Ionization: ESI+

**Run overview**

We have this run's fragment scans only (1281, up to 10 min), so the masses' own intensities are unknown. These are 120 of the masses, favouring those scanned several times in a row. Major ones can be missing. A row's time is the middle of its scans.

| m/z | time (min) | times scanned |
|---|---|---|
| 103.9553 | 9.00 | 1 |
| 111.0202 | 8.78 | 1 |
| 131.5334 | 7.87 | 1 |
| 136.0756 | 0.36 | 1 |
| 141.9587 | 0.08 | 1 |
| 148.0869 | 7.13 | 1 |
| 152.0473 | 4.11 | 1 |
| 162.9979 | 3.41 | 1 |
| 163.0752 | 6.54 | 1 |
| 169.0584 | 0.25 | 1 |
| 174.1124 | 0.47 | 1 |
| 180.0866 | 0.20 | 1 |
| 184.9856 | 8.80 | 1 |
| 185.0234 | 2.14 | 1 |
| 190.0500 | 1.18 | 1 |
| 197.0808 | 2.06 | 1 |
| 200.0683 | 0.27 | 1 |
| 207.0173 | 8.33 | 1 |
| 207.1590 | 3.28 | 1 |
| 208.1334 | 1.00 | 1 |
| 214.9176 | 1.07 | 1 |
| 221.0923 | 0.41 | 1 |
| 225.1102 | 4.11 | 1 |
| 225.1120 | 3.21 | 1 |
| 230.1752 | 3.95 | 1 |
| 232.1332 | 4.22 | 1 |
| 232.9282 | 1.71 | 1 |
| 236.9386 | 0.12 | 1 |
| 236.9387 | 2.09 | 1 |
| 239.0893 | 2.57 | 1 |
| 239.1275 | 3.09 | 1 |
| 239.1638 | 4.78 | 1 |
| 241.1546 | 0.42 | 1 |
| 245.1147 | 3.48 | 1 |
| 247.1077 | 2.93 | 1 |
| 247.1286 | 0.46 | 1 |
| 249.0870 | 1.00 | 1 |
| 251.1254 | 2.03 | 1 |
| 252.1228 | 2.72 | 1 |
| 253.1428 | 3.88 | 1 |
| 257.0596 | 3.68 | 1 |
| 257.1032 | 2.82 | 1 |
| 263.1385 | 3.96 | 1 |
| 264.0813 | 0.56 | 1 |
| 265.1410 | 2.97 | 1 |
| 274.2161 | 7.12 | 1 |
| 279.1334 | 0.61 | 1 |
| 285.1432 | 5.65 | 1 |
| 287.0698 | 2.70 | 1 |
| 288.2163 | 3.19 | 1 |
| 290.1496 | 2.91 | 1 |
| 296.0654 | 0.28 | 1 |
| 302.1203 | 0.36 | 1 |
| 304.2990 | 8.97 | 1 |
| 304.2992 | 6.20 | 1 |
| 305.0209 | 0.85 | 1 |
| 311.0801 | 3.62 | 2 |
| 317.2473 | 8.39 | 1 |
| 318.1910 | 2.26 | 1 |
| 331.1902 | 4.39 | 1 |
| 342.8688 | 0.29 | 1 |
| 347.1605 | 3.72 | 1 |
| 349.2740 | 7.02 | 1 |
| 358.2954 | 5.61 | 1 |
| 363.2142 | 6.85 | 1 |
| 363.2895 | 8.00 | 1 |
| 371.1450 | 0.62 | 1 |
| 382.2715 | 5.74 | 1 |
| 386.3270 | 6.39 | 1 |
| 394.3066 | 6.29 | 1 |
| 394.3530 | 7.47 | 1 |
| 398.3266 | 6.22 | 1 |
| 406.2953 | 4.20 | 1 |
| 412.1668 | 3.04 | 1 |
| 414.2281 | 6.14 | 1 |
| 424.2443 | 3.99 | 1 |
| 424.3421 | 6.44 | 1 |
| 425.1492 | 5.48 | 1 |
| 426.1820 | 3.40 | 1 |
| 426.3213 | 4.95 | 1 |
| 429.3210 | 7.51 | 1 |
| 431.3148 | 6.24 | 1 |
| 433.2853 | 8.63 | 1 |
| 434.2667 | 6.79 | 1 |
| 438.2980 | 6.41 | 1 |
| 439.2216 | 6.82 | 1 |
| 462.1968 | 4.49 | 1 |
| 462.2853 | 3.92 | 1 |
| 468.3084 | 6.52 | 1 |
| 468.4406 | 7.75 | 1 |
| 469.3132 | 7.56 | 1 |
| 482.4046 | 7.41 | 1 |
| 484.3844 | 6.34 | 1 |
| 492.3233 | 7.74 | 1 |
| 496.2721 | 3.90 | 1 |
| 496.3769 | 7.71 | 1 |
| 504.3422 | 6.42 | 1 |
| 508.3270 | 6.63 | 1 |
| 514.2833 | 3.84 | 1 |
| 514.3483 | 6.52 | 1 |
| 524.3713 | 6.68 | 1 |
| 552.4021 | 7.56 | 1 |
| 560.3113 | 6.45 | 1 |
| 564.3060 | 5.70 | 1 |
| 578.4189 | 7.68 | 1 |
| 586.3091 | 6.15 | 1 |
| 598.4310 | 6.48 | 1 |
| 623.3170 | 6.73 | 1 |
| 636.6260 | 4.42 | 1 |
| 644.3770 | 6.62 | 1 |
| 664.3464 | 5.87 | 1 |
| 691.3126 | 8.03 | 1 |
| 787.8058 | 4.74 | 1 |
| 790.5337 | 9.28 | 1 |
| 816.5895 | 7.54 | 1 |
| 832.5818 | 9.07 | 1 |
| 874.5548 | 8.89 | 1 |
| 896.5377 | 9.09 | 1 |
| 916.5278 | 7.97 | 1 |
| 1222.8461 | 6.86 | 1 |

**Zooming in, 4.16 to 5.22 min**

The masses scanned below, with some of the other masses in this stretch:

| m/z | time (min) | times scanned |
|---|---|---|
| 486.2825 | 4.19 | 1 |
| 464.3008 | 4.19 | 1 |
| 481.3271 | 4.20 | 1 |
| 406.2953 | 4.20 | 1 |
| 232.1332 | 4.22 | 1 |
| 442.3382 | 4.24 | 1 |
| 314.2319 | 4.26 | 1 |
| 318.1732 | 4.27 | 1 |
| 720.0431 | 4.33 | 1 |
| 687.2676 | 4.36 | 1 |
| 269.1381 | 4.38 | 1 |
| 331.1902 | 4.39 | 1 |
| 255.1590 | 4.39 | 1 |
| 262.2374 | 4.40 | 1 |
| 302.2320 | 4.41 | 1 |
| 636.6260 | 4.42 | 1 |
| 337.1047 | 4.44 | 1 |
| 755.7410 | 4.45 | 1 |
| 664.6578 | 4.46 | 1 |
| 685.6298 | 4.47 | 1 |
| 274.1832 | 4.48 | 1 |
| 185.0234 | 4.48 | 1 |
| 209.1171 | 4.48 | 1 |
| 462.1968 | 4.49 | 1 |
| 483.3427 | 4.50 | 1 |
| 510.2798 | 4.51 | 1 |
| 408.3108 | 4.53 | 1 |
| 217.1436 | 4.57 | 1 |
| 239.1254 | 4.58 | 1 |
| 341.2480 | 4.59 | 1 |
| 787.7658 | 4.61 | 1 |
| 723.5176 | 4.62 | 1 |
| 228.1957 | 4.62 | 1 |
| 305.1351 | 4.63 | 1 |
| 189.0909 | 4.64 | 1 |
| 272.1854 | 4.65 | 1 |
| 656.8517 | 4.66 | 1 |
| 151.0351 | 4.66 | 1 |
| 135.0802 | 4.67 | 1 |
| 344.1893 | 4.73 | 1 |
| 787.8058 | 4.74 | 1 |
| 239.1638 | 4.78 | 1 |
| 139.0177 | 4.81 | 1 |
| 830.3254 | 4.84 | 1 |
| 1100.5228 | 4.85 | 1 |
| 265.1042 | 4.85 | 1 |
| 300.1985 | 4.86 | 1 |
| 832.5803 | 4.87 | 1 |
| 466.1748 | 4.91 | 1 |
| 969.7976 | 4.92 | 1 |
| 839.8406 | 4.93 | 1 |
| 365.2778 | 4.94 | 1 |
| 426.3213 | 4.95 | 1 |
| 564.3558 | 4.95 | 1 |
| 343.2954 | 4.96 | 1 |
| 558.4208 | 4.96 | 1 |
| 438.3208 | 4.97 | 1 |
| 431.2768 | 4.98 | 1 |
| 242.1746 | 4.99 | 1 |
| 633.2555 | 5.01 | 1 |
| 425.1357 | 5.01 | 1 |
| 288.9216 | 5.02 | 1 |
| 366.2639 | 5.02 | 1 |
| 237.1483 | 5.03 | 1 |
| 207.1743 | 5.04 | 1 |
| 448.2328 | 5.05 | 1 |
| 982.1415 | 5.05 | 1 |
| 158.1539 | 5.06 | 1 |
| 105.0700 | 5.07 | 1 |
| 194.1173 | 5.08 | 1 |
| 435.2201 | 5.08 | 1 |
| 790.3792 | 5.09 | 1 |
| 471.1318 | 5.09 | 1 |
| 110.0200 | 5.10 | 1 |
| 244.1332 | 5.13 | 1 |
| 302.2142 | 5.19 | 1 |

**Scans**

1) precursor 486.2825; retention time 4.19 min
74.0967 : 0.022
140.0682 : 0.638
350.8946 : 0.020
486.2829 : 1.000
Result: Ion C26H41NNaO6+, likely [M+Na]+ of C26H41NO6; structure open. Class: Steroids and steroid derivatives.
Annotated peaks: 486.2829 = C26H41NNaO6+ (precursor) | 140.0682 = C5H11NNaO2+

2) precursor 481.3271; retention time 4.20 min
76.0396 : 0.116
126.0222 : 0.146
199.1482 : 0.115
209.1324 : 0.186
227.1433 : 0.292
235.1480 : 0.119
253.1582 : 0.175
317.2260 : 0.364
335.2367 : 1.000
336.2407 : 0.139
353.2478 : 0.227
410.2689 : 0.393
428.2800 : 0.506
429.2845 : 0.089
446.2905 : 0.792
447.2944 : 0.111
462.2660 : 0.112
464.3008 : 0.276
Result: Elutes with scan 1, and together they fit one molecule, C26H41NO6, as [M+Na]+ there and [M+NH4]+ here. Tentatively 7-oxo-glycodeoxycholate, CC(CCC(=O)NCC(=O)O)C1CCC2C3C(=O)CC4CC(O)CCC4(C)C3CC(O)C12C (C26H41NO6, [M+NH4]+). Class: Steroids and steroid derivatives.
Chance of each structure for C26H41NO6 [M+NH4]+: 7-oxo-glycodeoxycholate, CC(CCC(=O)NCC(=O)O)C1CCC2C3C(=O)CC4CC(O)CCC4(C)C3CC(O)C12C: 0.60 | something else: 0.40
Annotated peaks: 464.3008 = C26H42NO6+ (loss of NH3) | 446.2905 = C26H40NO5+ (loss of H2O + NH3) | 428.2800 = C26H38NO4+ (loss of 2 H2O + NH3) | 410.2689 = C26H36NO3+ | 353.2478 = C24H33O2+ | 335.2367 = C24H31O+ | 317.2260 = C24H29+ | 253.1582 = C18H21O+ | 235.1480 = C18H19+ | 227.1433 = C16H19O+ | 209.1324 = C16H17+ | 199.1482 = C15H19+ | 76.0396 = C2H6NO2+

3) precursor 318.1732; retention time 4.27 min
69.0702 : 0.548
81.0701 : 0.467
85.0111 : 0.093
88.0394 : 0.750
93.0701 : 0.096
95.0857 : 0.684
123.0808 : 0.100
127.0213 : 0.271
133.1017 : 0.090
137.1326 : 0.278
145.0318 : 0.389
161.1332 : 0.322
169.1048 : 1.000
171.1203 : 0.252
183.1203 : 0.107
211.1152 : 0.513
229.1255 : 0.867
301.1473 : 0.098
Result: The ion is C15H28NO4S+. Class: Carboxylic acids and derivatives.
Annotated peaks: 301.1473 = C15H25O4S+ (loss of NH3) | 229.1255 = C12H21O2S+ (loss of C3H7NO2) | 211.1152 = C12H19OS+ | 183.1203 = C11H19S+ | 171.1203 = C10H19S+ | 169.1048 = C10H17S+ | 161.1332 = C12H17+ | 145.0318 = C6H9O2S+ | 137.1326 = C10H17+ | 133.1017 = C10H13+ | 127.0213 = C6H7OS+ | 123.0808 = C8H11O+ | 95.0857 = C7H11+ | 93.0701 = C7H9+ | 88.0394 = C3H6NO2+ | 85.0111 = C4H5S+ | 81.0701 = C6H9+ | 69.0702 = C5H9+

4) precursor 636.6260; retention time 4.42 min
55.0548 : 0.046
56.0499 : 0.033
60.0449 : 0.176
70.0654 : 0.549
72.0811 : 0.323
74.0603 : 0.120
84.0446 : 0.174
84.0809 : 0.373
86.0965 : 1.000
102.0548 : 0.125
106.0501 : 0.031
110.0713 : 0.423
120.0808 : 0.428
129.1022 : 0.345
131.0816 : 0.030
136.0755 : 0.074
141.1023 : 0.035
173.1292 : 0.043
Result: Small ions: 136.0755 C8H10NO+, 129.1022 C6H13N2O+, 120.0808 C8H10N+, 110.0713 C5H8N3+, 102.0548 C4H8NO2+, 86.0965 C5H12N+, 84.0809 C5H10N+, 84.0446 C4H6NO+, 74.0603 C3H8NO+, 72.0811 C4H10N+, 70.0654 C4H8N+, 60.0449 C2H6NO+.

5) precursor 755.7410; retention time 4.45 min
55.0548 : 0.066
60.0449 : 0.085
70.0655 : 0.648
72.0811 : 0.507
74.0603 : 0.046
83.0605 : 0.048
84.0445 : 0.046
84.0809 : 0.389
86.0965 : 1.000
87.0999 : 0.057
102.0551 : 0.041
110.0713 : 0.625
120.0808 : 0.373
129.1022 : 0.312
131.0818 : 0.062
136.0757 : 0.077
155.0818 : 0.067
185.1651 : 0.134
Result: Small ions: 155.0818 C7H11N2O2+, 136.0757 C8H10NO+, 131.0818 C5H11N2O2+, 129.1022 C6H13N2O+, 120.0808 C8H10N+, 110.0713 C5H8N3+, 86.0965 C5H12N+, 84.0809 C5H10N+, 72.0811 C4H10N+, 70.0655 C4H8N+, 60.0449 C2H6NO+, 55.0548 C4H7+.

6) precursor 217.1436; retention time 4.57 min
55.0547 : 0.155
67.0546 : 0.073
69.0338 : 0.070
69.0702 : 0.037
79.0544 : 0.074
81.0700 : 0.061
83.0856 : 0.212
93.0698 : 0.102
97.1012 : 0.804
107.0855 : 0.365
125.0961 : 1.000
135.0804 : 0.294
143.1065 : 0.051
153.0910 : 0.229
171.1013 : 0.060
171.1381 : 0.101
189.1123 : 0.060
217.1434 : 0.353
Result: Tentatively azelaic acid monoethyl ester, CCOC(=O)CCCCCCCC(=O)O (C11H20O4, [M+H]+).
Chance of each structure for C11H20O4 [M+H]+: azelaic acid monoethyl ester, CCOC(=O)CCCCCCCC(=O)O: 0.54 | Undecanedioic acid, O=C(O)CCCCCCCCCC(=O)O: 0.03 | something else: 0.43
Annotated peaks: 217.1434 = C11H21O4+ (precursor) | 189.1123 = C9H17O4+ (loss of C2H4) | 171.1381 = C10H19O2+ (loss of CH2O2) | 171.1013 = C9H15O3+ (loss of C2H6O) | 153.0910 = C9H13O2+ | 143.1065 = C8H15O2+ (loss of C3H6O2) | 135.0804 = C9H11O+ | 125.0961 = C8H13O+ (loss of C3H8O3) | 107.0855 = C8H11+ | 97.1012 = C7H13+ | 93.0698 = C7H9+ | 83.0856 = C6H11+ | 81.0700 = C6H9+ | 79.0544 = C6H7+ | 69.0338 = C4H5O+ | 67.0546 = C5H7+ | 55.0547 = C4H7+

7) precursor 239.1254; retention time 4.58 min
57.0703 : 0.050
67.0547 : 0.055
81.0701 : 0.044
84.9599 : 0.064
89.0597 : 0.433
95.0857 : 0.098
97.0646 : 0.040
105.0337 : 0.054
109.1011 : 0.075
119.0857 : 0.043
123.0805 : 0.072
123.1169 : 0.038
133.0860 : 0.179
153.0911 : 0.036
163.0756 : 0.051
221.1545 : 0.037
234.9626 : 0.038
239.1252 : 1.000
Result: Appears at about the same time as scan 6, and the two masses fit one molecule, C11H20O4, as [M+H]+ there and [M+Na]+ here. So this ion is probably C11H20NaO4+.
Annotated peaks: 239.1252 = C11H20NaO4+ (precursor) | 153.0911 = C9H13O2+ | 133.0860 = C6H13O3+ | 123.1169 = C9H15+ | 123.0805 = C8H11O+ | 119.0857 = C9H11+ | 109.1011 = C8H13+ | 105.0337 = C7H5O+ | 97.0646 = C6H9O+ | 95.0857 = C7H11+ | 89.0597 = C4H9O2+ | 81.0701 = C6H9+ | 67.0547 = C5H7+ | 57.0703 = C4H9+

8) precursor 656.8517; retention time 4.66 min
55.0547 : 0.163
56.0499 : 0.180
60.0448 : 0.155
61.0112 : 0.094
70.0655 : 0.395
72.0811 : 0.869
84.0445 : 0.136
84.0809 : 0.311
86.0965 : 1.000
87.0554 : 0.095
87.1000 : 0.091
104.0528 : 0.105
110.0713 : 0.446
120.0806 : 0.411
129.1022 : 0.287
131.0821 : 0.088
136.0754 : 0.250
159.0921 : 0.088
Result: Small ions: 159.0921 C10H11N2+, 136.0754 C8H10NO+, 131.0821 C5H11N2O2+, 129.1022 C6H13N2O+, 120.0806 C8H10N+, 110.0713 C5H8N3+, 87.0554 C3H7N2O+, 86.0965 C5H12N+, 84.0809 C5H10N+, 84.0445 C4H6NO+, 72.0811 C4H10N+, 70.0655 C4H8N+, 60.0448 C2H6NO+, 56.0499 C3H6N+, 55.0547 C4H7+.

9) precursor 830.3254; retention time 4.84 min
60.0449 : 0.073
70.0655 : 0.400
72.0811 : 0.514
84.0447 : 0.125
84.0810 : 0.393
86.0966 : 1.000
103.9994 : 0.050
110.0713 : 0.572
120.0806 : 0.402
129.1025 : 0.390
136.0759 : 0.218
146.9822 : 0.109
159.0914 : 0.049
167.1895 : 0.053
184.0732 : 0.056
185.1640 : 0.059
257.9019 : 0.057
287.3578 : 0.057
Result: Small ions: 136.0759 C8H10NO+, 129.1025 C6H13N2O+, 120.0806 C8H10N+, 110.0713 C5H8N3+, 86.0966 C5H12N+, 84.0810 C5H10N+, 84.0447 C4H6NO+, 72.0811 C4H10N+, 70.0655 C4H8N+, 60.0449 C2H6NO+.

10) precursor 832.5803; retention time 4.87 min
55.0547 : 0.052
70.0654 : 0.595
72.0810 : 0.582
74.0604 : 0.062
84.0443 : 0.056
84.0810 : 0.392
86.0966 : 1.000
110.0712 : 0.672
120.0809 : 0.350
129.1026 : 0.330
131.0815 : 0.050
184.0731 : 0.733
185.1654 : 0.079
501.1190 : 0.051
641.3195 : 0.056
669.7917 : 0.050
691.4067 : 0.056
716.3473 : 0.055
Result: Ion C46H84NNaO8P+, likely [M+Na]+ of C46H84NO8P; structure open. Class: Glycerophospholipids. This scan alone may not settle the call.
Annotated peaks: 120.0809 = C8H10N+ | 86.0966 = C5H12N+ | 84.0810 = C5H10N+ | 84.0443 = C4H6NO+ | 74.0604 = C3H8NO+ | 72.0810 = C4H10N+ | 70.0654 = C4H8N+ | 55.0547 = C4H7+

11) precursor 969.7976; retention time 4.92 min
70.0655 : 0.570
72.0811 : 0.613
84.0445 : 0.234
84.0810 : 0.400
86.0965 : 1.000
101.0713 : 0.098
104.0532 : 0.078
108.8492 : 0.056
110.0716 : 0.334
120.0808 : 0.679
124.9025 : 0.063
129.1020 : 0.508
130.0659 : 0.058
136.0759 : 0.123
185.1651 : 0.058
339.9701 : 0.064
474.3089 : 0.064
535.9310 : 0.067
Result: Small ions: 136.0759 C8H10NO+, 129.1020 C6H13N2O+, 120.0808 C8H10N+, 110.0716 C5H8N3+, 101.0713 C4H9N2O+, 86.0965 C5H12N+, 84.0810 C5H10N+, 84.0445 C4H6NO+, 72.0811 C4H10N+, 70.0655 C4H8N+.

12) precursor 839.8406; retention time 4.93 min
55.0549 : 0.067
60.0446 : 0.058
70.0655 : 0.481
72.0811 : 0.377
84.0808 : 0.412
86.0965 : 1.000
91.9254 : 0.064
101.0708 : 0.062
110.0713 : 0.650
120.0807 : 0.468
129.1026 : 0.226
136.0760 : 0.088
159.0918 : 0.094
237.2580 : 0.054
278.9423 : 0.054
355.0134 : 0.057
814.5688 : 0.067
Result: Small ions: 159.0918 C10H11N2+, 136.0760 C8H10NO+, 129.1026 C6H13N2O+, 120.0807 C8H10N+, 110.0713 C5H8N3+, 101.0708 C4H9N2O+, 86.0965 C5H12N+, 84.0808 C5H10N+, 72.0811 C4H10N+, 70.0655 C4H8N+, 60.0446 C2H6NO+.

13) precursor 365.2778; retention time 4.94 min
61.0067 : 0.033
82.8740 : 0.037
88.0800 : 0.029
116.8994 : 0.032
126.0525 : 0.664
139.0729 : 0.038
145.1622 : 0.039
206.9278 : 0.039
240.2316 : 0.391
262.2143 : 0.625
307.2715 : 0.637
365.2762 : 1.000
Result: Lauramidopropyl betaine, CCCCCCCCCCCC(=O)NCCC[N+](C)(C)CC(=O)[O-] or a close isomer (C19H38N2O3, [M+Na]+).
Annotated peaks: 365.2762 = C19H38N2NaO3+ (precursor) | 307.2715 = C17H36N2NaO+ (loss of C2H2O2) | 262.2143 = C15H29NNaO+ | 240.2316 = C15H30NO+ | 139.0729 = C6H12NaO2+ | 126.0525 = C4H9NNaO2+

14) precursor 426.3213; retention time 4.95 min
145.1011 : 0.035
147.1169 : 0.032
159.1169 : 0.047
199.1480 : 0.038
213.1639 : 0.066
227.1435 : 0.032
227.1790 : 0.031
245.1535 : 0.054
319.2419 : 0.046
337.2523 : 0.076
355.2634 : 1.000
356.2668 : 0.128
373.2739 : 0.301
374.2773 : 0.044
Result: C24H40O5, seen as [M+NH4]+. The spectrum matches cholic acid, CC(CCC(=O)O)C1CCC2C3C(O)CC4CC(O)CCC4(C)C3CC(O)C12C (MSI level 2).
Annotated peaks: 373.2739 = C24H37O3+ (loss of 2 H2O + NH3) | 355.2634 = C24H35O2+ | 337.2523 = C24H33O+ | 227.1790 = C17H23+ | 227.1435 = C16H19O+ | 213.1639 = C16H21+ | 199.1480 = C15H19+ | 159.1169 = C12H15+ | 147.1169 = C11H15+ | 145.1011 = C11H13+

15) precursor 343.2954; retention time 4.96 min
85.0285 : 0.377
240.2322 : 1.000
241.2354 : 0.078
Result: Comes out with scan 13, and together they fit one molecule, C19H38N2O3, as [M+Na]+ there and [M+H]+ here. That would make the ion C19H39N2O3+.
Annotated peaks: 240.2322 = C15H30NO+ | 85.0285 = C4H5O2+

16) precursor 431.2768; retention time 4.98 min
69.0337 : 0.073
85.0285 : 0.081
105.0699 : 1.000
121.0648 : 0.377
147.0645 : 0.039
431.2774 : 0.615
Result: Elutes with scan 14, and the two masses fit one molecule, C24H40O5, as [M+NH4]+ there and [M+Na]+ here. Tentatively cholic acid, CC(CCC(=O)O)C1CCC2C3C(O)CC4CC(O)CCC4(C)C3CC(O)C12C or a related isomer (C24H40O5, [M+Na]+). This scan alone may not settle the call.
Chance of each structure for C24H40O5 [M+Na]+: cholic acid, CC(CCC(=O)O)C1CCC2C3C(O)CC4CC(O)CCC4(C)C3CC(O)C12C: 0.09 | Muricholic acid, CC(CCC(=O)O)C1CCC2C3C(O)C(O)C4CC(O)CCC4(C)C3CCC12C: 0.07 | 6a,12a-Dihydroxylithocholic acid, CC(CCC(=O)O)C1CCC2C3CC(O)C4CC(O)CCC4(C)C3CC(O)C12C: 0.06 | 3alpha,11beta,12beta-Trihydroxy-5beta-cholan-24-oic Acid, CC(CCC(=O)O)C1CCC2C3CCC4CC(O)CCC4(C)C3C(O)C(O)C12C: 0.05 | 1,3,12-Trihydroxycholan-24-oic acid, CC(CCC(=O)O)C1CCC2C3CCC4CC(O)CC(O)C4(C)C3CC(O)C12C: 0.04 | something else: 0.69
Annotated peaks: 431.2774 = C24H40NaO5+ (precursor) | 121.0648 = C8H9O+ | 105.0699 = C8H9+ | 85.0285 = C4H5O2+ | 69.0337 = C4H5O+

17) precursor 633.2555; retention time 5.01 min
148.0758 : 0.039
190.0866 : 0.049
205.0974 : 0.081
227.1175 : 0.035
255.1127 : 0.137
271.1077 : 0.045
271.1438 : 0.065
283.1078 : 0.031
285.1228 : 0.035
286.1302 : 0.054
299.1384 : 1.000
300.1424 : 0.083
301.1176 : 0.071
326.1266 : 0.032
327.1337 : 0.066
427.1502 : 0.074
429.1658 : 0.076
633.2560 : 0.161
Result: Ion formula probably C33H37N4O9+.
Annotated peaks: 633.2560 = C33H37N4O9+ (precursor) | 429.1658 = C22H25N2O7+ | 427.1502 = C22H23N2O7+ | 327.1337 = C18H19N2O4+ | 301.1176 = C16H17N2O4+ | 299.1384 = C17H19N2O3+ | 271.1438 = C16H19N2O2+ | 271.1077 = C15H15N2O3+ | 255.1127 = C15H15N2O2+ | 205.0974 = C11H13N2O2+ | 190.0866 = C11H12NO2+

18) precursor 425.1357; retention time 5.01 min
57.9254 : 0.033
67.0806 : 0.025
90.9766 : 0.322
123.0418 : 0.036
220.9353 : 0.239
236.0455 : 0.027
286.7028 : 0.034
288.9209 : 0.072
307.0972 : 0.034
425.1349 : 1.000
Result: Ion formula probably C22H26KO6+. Another ion of the same compound would help confirm this.

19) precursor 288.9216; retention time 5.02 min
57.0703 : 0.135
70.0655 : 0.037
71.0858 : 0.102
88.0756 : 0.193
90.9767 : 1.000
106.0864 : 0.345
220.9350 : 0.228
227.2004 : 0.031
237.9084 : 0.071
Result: Reads as inorganic or metal-containing ion.

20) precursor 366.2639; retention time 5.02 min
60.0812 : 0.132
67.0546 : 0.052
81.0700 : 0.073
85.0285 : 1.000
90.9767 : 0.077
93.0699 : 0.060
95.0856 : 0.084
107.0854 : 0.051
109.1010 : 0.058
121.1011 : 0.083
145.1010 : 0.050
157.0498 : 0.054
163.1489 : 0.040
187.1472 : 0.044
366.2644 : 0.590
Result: A weak lead: CAR 14:3, C21H35NO4, [M+H]+.
Annotated peaks: 366.2644 = C21H36NO4+ (precursor) | 163.1489 = C12H19+ | 157.0498 = C7H9O4+ | 145.1010 = C11H13+ | 121.1011 = C9H13+ | 109.1010 = C8H13+ | 107.0854 = C8H11+ | 95.0856 = C7H11+ | 93.0699 = C7H9+ | 85.0285 = C4H5O2+ | 81.0700 = C6H9+ | 67.0546 = C5H7+ | 60.0812 = C3H10N+

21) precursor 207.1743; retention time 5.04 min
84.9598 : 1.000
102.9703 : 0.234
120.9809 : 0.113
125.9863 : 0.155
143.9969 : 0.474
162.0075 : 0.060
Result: Ion formula probably C14H23O+. The call may need more than this one scan. Some main peaks are unassigned, so the spectrum may be mixed.

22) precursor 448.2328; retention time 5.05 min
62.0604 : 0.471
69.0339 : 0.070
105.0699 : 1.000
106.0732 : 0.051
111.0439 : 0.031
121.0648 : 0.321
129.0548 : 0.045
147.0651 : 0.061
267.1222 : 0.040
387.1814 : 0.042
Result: Formula candidates: C24H34NO7+ 0.87. If C24H34NO7+: fragments: 387.1814 C22H27O6+, 267.1222 C14H19O5+, 147.0651 C6H11O4+, 129.0548 C6H9O3+, 121.0648 C8H9O+, 105.0699 C8H9+, 69.0339 C4H5O+.

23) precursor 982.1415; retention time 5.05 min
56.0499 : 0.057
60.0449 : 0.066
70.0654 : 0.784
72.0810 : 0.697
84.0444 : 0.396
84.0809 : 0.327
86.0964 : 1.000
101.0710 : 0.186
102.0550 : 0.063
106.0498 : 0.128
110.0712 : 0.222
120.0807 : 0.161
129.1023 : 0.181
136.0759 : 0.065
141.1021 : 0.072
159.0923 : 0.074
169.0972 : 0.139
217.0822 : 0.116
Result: Small ions: 169.0972 C8H13N2O2+, 159.0923 C10H11N2+, 141.1021 C7H13N2O+, 136.0759 C8H10NO+, 129.1023 C6H13N2O+, 120.0807 C8H10N+, 110.0712 C5H8N3+, 106.0498 C3H8NO3+, 102.0550 C4H8NO2+, 101.0710 C4H9N2O+, 86.0964 C5H12N+, 84.0809 C5H10N+, 84.0444 C4H6NO+, 72.0810 C4H10N+, 70.0654 C4H8N+, 60.0449 C2H6NO+, 56.0499 C3H6N+.

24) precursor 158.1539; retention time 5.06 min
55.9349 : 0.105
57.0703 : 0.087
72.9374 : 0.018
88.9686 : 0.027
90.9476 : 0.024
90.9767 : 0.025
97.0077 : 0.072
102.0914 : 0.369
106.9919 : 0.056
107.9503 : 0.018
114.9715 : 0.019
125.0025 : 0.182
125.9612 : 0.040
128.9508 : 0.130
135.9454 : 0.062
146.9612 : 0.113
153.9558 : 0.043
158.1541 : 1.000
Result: Ion C9H20NO+, likely [M+H]+ of C9H19NO; structure open.

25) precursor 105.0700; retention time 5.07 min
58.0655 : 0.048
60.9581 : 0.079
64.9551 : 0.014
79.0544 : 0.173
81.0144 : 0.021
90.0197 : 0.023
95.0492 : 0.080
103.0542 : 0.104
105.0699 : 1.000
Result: The ion is C8H9+. This scan alone may not settle the call.

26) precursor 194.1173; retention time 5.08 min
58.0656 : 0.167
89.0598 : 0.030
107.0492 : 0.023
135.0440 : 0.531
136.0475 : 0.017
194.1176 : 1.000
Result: Tentatively (4-carboxyphenyl)methyl-trimethylazanium, C[N+](C)(C)Cc1ccc(C(=O)O)cc1 (C11H16NO2, [M]+).
Chance of each structure for C11H16NO2 [M]+: (4-carboxyphenyl)methyl-trimethylazanium, C[N+](C)(C)Cc1ccc(C(=O)O)cc1: 0.57 | (3-carboxyphenyl)methyl-trimethylazanium, C[N+](C)(C)Cc1cccc(C(=O)O)c1: 0.06 | something else: 0.37
Annotated peaks: 194.1176 = C11H16NO2+ (precursor) | 135.0440 = C8H7O2+ (loss of C3H9N) | 107.0492 = C7H7O+ (loss of C4H9NO) | 58.0656 = C3H8N+

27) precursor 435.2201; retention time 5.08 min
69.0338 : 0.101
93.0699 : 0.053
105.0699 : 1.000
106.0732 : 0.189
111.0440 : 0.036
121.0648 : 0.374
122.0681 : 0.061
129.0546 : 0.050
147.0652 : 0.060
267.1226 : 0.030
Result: Small ions: 147.0652 C6H11O4+, 129.0546 C6H9O3+, 121.0648 C8H9O+, 105.0699 C8H9+, 93.0699 C7H9+, 69.0338 C4H5O+.

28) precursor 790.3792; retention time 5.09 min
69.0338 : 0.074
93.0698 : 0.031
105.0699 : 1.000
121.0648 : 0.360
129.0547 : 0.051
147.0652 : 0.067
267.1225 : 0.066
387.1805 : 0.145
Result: Ion C44H56NO12+, likely [2M+NH4]+ of C22H26O6; structure open. Another ion of the same compound would help confirm this.
Annotated peaks: 387.1805 = C22H27O6+ | 267.1225 = C14H19O5+ | 147.0652 = C6H11O4+ | 129.0547 = C6H9O3+ | 121.0648 = C8H9O+ | 105.0699 = C8H9+ | 69.0338 = C4H5O+

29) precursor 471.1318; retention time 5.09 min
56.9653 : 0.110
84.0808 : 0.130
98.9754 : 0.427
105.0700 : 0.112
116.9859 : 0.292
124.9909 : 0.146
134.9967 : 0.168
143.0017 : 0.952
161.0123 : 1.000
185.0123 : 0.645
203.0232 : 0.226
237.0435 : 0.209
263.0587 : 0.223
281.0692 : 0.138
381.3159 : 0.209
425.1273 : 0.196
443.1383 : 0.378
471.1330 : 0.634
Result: Neutral losses: CO to 443.1383, CH2O2 to 425.1273. Small ions: 105.0700 C8H9+, 84.0808 C5H10N+.

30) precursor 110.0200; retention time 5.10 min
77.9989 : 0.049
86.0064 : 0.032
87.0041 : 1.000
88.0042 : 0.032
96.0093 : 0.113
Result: Reads as inorganic or metal-containing ion. This scan alone may not settle the call.

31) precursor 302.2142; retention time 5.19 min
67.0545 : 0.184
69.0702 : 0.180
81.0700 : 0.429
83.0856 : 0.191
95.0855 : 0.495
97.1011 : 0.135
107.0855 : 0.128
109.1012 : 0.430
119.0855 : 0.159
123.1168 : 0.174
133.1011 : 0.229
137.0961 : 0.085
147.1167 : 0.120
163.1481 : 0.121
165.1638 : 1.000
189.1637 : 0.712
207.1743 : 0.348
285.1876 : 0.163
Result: Ion formula probably C16H32NO2S+.
Annotated peaks: 285.1876 = C16H29O2S+ (loss of NH3) | 207.1743 = C14H23O+ | 189.1637 = C14H21+ | 165.1638 = C12H21+ | 163.1481 = C12H19+ | 147.1167 = C11H15+ | 137.0961 = C9H13O+ | 133.1011 = C10H13+ | 123.1168 = C9H15+ | 119.0855 = C9H11+ | 109.1012 = C8H13+ | 107.0855 = C8H11+ | 97.1011 = C7H13+ | 95.0855 = C7H11+ | 83.0856 = C6H11+ | 81.0700 = C6H9+ | 69.0702 = C5H9+ | 67.0545 = C5H7+

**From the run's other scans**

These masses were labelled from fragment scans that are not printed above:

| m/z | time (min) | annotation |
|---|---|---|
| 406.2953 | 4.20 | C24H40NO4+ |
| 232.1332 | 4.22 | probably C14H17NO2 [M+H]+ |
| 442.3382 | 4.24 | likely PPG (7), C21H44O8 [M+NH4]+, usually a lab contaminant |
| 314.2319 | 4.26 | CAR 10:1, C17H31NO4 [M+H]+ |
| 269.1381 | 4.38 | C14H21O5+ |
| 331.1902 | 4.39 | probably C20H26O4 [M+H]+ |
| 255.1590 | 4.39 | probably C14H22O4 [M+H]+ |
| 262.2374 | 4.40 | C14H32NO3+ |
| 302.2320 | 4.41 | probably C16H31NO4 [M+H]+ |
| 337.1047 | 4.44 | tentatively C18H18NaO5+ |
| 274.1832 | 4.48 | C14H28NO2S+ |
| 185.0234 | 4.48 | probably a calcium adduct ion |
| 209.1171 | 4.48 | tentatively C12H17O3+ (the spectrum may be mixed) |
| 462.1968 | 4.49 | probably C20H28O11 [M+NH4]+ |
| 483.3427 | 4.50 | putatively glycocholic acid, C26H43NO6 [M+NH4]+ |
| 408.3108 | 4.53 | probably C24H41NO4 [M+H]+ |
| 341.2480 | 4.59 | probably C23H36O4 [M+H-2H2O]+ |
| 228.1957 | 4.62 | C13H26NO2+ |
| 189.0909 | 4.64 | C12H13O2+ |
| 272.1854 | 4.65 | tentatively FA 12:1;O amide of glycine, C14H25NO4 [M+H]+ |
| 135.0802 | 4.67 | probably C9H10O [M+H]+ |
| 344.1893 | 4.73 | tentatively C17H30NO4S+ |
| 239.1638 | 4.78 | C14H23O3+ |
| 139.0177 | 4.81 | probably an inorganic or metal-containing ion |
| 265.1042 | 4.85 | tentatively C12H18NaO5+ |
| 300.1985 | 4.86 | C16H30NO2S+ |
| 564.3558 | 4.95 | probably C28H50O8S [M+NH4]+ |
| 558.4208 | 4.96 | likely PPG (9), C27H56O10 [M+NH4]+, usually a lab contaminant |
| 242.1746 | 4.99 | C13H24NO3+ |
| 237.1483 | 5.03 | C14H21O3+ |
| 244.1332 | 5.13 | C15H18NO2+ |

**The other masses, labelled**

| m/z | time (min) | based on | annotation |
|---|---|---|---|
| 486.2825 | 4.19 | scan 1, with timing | probably [M+Na]+ of the molecule that gives 481.3271 (tentatively 7-oxo-glycodeoxycholate) |
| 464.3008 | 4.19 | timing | probably [M+H]+ of the molecule that gives 481.3271 (tentatively 7-oxo-glycodeoxycholate) |
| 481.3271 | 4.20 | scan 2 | tentatively 7-oxo-glycodeoxycholate, C26H41NO6 [M+NH4]+ |
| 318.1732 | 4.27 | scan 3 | C15H28NO4S+ |
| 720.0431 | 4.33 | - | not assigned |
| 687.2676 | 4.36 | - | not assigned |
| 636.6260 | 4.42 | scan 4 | not assigned |
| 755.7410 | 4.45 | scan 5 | not assigned |
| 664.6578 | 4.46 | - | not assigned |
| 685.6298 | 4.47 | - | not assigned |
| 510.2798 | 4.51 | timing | probably [M+2Na-H]+ of the molecule that gives 483.3427 (putatively glycocholic acid) |
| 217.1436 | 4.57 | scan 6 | tentatively azelaic acid monoethyl ester, C11H20O4 [M+H]+ |
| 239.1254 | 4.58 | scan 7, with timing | probably [M+Na]+ of the molecule that gives 217.1436 (tentatively azelaic acid monoethyl ester) |
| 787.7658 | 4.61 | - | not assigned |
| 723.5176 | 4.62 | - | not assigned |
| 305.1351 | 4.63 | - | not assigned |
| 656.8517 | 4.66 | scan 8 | not assigned |
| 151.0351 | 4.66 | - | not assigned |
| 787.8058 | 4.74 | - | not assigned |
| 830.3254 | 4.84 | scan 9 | not assigned |
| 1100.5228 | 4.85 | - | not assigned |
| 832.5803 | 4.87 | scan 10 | probably C46H84NO8P [M+Na]+ |
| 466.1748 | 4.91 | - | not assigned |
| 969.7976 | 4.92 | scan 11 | not assigned |
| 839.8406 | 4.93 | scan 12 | not assigned |
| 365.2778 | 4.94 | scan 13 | Lauramidopropyl betaine or an isomer, C19H38N2O3 [M+Na]+, usually a lab contaminant |
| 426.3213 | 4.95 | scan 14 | putatively cholic acid, C24H40O5 [M+NH4]+ |
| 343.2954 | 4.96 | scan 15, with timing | probably [M+H]+ of the molecule that gives 365.2778 (Lauramidopropyl betaine or an isomer), usually a lab contaminant |
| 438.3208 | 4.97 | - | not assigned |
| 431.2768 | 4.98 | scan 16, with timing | probably [M+Na]+ of the molecule that gives 426.3213 (putatively cholic acid) |
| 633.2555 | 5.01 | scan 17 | tentatively C33H37N4O9+ |
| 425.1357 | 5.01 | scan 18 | tentatively C22H26KO6+ |
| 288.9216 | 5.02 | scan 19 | probably an inorganic or metal-containing ion |
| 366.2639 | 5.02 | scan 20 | tentatively CAR 14:3, C21H35NO4 [M+H]+ |
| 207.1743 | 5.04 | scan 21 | tentatively C14H23O+ (the spectrum may be mixed) |
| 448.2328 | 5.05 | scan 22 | not assigned |
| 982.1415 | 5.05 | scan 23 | not assigned |
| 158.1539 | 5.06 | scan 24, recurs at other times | probably C9H19NO [M+H]+ (perhaps background, or a peak's tail) |
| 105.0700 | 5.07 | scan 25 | probably C8H9+ |
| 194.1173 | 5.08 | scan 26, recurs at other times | tentatively (4-carboxyphenyl)methyl-trimethylazanium, C11H16NO2 [M]+, usually a lab contaminant (perhaps background, or a peak's tail) |
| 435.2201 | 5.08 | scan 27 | not assigned |
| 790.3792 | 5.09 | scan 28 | probably C22H26O6 [2M+NH4]+ |
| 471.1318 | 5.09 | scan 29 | not assigned |
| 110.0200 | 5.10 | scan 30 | probably an inorganic or metal-containing ion |
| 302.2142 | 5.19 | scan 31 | tentatively C16H32NO2S+ |

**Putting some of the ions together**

- At 4.20 min, 3 masses probably come from one molecule, tentatively 7-oxo-glycodeoxycholate (C26H41NO6): 481.3271 [M+NH4]+, 464.3008 [M+H]+ and 486.2825 [M+Na]+.
- At 4.50 min, 2 masses probably come from one molecule, putatively glycocholic acid (C26H43NO6): 483.3427 [M+NH4]+ and 510.2798 [M+2Na-H]+.
- At 4.57 min, 2 masses probably come from one molecule, tentatively azelaic acid monoethyl ester (C11H20O4): 217.1436 [M+H]+ and 239.1254 [M+Na]+.
- At 4.94 min, 2 masses probably come from one molecule, Lauramidopropyl betaine or an isomer (C19H38N2O3), usually a lab contaminant: 365.2778 [M+Na]+ and 343.2954 [M+H]+.
- At 4.95 min, 2 masses probably come from one molecule, putatively cholic acid (C24H40O5): 426.3213 [M+NH4]+ and 431.2768 [M+Na]+.